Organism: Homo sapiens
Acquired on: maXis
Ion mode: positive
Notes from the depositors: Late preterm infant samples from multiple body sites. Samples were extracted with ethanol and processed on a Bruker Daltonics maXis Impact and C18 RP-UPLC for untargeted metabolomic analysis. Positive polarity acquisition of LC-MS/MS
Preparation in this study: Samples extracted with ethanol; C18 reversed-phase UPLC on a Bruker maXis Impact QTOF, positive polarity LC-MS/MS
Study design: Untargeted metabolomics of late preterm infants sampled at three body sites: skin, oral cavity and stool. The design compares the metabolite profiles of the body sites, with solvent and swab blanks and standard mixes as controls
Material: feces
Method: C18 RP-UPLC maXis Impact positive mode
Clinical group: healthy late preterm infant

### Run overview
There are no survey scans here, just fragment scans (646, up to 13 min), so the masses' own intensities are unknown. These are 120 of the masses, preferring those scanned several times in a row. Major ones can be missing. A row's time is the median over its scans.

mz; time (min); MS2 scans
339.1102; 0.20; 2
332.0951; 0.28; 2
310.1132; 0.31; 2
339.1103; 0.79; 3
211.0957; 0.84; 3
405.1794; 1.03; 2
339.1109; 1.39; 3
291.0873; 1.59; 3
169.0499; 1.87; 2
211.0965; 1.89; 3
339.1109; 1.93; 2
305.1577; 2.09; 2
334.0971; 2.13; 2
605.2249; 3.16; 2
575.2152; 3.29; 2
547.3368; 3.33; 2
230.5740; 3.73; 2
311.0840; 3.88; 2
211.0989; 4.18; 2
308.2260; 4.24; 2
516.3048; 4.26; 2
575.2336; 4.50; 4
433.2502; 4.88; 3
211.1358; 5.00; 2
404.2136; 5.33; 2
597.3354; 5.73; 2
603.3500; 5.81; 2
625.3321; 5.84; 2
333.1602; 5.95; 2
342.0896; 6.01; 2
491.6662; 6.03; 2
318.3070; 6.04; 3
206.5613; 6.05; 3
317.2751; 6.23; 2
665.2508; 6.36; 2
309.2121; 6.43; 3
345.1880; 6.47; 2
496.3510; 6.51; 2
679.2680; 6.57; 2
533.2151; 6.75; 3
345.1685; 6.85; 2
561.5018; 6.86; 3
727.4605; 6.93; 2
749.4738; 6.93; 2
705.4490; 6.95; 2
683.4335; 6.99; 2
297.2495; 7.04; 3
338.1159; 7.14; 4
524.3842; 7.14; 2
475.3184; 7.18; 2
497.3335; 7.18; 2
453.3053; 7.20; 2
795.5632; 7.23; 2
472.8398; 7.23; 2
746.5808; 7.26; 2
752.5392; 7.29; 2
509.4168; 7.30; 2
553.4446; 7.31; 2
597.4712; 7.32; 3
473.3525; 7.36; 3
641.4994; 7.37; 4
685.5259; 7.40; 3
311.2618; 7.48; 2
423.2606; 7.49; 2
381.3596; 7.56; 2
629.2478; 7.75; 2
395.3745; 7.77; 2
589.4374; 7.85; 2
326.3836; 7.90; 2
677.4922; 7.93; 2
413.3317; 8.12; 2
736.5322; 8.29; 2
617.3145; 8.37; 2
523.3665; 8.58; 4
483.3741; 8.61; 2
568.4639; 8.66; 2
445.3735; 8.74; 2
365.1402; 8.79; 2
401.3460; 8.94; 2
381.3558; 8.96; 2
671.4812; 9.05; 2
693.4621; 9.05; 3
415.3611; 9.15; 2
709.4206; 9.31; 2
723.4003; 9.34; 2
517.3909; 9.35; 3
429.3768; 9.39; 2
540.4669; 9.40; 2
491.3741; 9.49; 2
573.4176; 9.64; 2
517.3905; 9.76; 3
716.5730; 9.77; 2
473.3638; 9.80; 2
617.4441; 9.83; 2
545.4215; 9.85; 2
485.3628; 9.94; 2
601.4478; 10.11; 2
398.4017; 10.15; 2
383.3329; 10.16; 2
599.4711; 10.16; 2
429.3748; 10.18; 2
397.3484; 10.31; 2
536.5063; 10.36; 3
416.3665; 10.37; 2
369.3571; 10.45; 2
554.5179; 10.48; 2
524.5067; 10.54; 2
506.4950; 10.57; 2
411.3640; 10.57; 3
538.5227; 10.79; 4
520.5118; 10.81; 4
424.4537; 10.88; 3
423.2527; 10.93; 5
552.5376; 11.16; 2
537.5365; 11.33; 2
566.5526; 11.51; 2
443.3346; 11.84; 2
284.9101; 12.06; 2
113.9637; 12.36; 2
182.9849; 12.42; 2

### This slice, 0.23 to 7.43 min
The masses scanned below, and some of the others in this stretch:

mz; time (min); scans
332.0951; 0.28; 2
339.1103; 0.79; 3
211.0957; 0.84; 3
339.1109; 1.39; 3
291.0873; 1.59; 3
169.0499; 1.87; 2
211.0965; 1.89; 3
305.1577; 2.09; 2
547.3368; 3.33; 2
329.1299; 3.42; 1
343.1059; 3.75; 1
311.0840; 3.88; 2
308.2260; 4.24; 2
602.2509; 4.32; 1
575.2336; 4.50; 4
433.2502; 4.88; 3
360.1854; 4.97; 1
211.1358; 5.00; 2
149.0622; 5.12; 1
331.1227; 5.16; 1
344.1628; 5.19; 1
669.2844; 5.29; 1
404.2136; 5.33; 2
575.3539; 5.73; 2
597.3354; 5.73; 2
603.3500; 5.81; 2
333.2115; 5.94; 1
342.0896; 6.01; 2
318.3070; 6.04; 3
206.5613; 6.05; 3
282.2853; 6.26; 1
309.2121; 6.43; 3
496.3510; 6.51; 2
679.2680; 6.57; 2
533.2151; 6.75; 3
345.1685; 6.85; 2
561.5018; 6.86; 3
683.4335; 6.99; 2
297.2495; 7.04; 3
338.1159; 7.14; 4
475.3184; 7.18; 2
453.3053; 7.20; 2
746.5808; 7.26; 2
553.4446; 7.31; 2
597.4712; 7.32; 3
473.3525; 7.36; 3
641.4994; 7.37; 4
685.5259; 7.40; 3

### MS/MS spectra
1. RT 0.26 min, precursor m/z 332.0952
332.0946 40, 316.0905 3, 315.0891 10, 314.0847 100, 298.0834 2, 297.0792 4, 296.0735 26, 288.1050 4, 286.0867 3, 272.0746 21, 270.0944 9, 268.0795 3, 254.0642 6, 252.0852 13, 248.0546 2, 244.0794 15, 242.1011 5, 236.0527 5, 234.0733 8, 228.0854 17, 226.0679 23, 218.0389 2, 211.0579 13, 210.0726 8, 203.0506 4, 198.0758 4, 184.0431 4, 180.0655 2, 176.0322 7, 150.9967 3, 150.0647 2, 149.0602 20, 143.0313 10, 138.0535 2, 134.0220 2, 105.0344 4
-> Neutral formula C11H19NO9 ([M+Na]+); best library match N-acetylneuraminate, SMILES CC(O)=NC1C(O)CC(O)(C(=O)O)OC1C(O)C(O)CO. A positional isomer or stereoisomer could give the same spectrum. Belongs to Organic oxygen compounds > Organooxygen compounds.

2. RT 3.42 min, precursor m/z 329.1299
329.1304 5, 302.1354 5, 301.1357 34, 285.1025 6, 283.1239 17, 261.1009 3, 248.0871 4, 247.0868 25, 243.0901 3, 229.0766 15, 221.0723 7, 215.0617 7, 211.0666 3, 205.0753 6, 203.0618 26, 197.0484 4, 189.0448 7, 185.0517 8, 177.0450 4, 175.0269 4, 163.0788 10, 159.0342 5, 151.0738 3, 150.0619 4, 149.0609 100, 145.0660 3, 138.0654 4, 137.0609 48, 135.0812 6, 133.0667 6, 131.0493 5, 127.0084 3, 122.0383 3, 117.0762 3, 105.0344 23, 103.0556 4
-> Level 4: C18H17FN2O3 | [M+H]+.

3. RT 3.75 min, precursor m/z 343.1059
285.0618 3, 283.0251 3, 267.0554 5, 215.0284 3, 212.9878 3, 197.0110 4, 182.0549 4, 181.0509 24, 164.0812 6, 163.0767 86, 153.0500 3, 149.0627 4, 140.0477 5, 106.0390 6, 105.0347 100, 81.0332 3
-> The ion is C15H19O9+. Confidence 0.95.

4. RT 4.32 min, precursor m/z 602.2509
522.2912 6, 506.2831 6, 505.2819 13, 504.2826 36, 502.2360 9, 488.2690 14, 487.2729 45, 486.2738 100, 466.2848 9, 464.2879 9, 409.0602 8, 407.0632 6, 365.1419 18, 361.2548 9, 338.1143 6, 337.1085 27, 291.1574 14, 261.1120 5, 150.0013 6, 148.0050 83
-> The ion is C26H45NNaO9S2+. Confidence 0.99. Class: Steroids and steroid derivatives.

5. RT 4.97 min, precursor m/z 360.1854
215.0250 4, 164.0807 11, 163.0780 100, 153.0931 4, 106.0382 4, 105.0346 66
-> The ion is C20H26NO5+. This scan alone may not settle the call. Some main peaks are unassigned, so the spectrum may be mixed.

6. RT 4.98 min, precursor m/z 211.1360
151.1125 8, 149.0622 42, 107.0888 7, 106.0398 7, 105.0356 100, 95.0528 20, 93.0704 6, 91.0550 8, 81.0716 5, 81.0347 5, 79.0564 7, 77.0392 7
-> Likely formula C12H18O3 ([M+H]+, ion C12H19O3+). Confidence 0.84.

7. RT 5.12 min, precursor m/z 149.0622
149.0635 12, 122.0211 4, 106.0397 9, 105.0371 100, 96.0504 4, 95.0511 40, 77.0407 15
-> Tentative formulas, best first: C6H13O2S+, score 0.42. By mass alone: 95.0511 C6H7O+.

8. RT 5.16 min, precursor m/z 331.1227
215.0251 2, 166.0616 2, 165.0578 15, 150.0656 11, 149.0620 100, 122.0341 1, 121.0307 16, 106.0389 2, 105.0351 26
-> Tentative formulas, best first: C16H19N4O2S+, score 0.47.

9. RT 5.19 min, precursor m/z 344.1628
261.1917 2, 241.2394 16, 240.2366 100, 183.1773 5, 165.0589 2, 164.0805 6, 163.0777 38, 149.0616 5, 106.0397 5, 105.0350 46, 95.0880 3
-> Best ion formula, uncertain: C20H24ClN2O+. What was isolated is the M+1 isotope of that ion.

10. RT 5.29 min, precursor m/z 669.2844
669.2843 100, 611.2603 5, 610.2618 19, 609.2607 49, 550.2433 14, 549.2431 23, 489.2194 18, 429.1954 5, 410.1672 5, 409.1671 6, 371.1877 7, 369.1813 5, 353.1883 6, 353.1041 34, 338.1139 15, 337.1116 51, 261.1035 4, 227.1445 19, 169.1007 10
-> Mass differences fit C2H4O2 to 609.2607, C6H12O6 to 489.2194.

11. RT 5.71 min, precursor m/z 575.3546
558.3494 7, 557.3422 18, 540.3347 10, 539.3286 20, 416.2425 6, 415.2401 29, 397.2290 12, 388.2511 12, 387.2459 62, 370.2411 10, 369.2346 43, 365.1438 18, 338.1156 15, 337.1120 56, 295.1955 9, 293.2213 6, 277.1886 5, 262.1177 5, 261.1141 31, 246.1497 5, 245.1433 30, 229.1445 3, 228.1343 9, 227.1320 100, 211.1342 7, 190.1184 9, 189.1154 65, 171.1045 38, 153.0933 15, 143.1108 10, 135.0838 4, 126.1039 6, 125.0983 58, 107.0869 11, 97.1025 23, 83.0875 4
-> Tentative formulas, best first: C28H51N2O10+, score 0.55. If right, neutral C28H50N2O10, [M+H]+. Mass differences fit H2O to 557.3422. By mass alone: 125.0983 C8H13O+, 107.0869 C8H11+, 97.1025 C7H13+.

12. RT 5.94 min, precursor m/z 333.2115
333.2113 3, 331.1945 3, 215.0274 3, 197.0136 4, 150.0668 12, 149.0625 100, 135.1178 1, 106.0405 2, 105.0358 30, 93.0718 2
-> Tentative formulas, best first: C17H33O4S+, score 0.36.

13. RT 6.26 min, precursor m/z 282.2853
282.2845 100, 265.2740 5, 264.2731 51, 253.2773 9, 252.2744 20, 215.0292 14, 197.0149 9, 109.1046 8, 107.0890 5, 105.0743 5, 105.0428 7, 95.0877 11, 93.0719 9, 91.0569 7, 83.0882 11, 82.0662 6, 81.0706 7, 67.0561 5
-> Mass differences fit H2O to 264.2731, CH2O to 252.2744. By mass alone: 82.0662 C5H8N+, 67.0561 C5H7+.

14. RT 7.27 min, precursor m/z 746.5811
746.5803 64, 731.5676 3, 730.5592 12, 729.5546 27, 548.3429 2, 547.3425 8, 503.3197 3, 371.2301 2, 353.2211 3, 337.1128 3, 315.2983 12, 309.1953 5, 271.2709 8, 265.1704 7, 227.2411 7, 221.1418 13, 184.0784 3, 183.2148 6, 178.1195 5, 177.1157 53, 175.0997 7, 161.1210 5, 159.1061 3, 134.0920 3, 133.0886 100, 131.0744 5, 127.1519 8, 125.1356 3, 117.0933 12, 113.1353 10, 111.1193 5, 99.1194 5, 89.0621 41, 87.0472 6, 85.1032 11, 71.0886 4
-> Mass differences fit NH3 to 729.5546. By mass alone: 85.1032 C6H13+.

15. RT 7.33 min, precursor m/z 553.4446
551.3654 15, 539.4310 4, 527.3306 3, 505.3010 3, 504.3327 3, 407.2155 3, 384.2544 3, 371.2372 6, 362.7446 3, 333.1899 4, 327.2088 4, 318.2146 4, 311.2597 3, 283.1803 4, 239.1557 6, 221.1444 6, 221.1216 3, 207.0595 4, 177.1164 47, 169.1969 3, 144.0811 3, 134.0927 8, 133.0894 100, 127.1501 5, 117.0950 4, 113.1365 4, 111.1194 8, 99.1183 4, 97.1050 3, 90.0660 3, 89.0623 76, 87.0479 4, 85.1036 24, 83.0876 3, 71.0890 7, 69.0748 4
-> The ion is C28H61N2O8+. Another ion of the same compound would help confirm this. Confidence 0.92.

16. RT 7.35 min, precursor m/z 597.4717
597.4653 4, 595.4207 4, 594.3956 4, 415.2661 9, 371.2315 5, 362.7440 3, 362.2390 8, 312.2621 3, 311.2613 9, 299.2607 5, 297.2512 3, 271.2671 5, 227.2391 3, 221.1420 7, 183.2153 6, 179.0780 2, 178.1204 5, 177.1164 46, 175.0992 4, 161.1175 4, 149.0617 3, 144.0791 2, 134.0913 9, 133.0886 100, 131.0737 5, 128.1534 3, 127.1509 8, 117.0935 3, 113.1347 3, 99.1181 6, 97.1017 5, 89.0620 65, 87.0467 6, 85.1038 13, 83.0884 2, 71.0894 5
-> By mass alone: 99.1181 C7H15+, 97.1017 C7H13+.

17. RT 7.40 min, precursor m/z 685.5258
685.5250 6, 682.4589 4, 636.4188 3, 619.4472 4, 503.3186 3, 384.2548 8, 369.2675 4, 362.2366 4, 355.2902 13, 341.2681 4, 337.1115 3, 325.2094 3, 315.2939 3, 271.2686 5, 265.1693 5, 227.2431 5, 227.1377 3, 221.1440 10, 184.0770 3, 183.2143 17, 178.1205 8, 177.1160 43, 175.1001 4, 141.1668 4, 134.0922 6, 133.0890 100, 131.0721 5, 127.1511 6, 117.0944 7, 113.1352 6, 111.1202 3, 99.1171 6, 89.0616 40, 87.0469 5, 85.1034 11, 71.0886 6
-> By mass alone: 99.1171 C7H15+, 89.0616 C4H9O2+. Possible markers: 89.0616 (polyethylene glycol unit).

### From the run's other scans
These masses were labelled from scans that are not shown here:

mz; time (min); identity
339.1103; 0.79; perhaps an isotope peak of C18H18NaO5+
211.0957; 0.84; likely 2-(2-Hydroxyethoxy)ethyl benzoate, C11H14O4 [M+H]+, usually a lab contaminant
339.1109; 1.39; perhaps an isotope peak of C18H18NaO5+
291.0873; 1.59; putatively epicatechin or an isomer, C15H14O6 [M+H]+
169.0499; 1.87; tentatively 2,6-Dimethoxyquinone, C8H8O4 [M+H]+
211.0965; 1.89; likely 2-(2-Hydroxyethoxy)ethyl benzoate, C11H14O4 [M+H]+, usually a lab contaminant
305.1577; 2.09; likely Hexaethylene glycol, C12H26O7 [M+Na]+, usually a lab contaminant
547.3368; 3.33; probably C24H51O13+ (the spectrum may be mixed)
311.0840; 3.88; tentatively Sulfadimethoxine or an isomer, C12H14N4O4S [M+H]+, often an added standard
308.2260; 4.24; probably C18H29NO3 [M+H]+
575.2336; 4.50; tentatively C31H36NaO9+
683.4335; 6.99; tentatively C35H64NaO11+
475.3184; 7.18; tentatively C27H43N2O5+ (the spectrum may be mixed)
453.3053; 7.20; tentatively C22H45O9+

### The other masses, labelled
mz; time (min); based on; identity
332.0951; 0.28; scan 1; putatively N-acetylneuraminate, C11H19NO9 [M+Na]+
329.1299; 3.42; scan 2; probably C18H17FN2O3 [M+H]+
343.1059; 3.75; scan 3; C15H19O9+
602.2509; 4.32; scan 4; C26H45NNaO9S2+
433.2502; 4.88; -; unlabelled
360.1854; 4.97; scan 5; probably C20H26NO5+ (the spectrum may be mixed)
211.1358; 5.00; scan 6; probably C12H18O3 [M+H]+
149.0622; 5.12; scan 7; unlabelled
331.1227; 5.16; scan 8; unlabelled
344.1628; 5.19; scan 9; perhaps an isotope peak of C20H24ClN2O+
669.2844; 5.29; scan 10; unlabelled
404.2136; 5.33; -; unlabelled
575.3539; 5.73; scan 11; unlabelled
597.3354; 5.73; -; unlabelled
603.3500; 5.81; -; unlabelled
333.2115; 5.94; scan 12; unlabelled
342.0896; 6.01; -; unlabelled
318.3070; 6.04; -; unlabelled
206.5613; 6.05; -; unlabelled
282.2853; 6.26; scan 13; unlabelled
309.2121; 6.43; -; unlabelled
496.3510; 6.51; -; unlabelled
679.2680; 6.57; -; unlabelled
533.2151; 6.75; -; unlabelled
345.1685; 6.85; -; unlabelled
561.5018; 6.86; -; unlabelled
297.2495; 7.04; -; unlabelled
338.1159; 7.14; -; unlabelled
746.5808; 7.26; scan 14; unlabelled
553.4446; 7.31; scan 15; probably C28H61N2O8+
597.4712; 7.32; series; probably an ethoxylated polymer, in a series with steps of C2H4O
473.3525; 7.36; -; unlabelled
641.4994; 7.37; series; probably an ethoxylated polymer, in a series with steps of C2H4O
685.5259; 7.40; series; probably an ethoxylated polymer, in a series with steps of C2H4O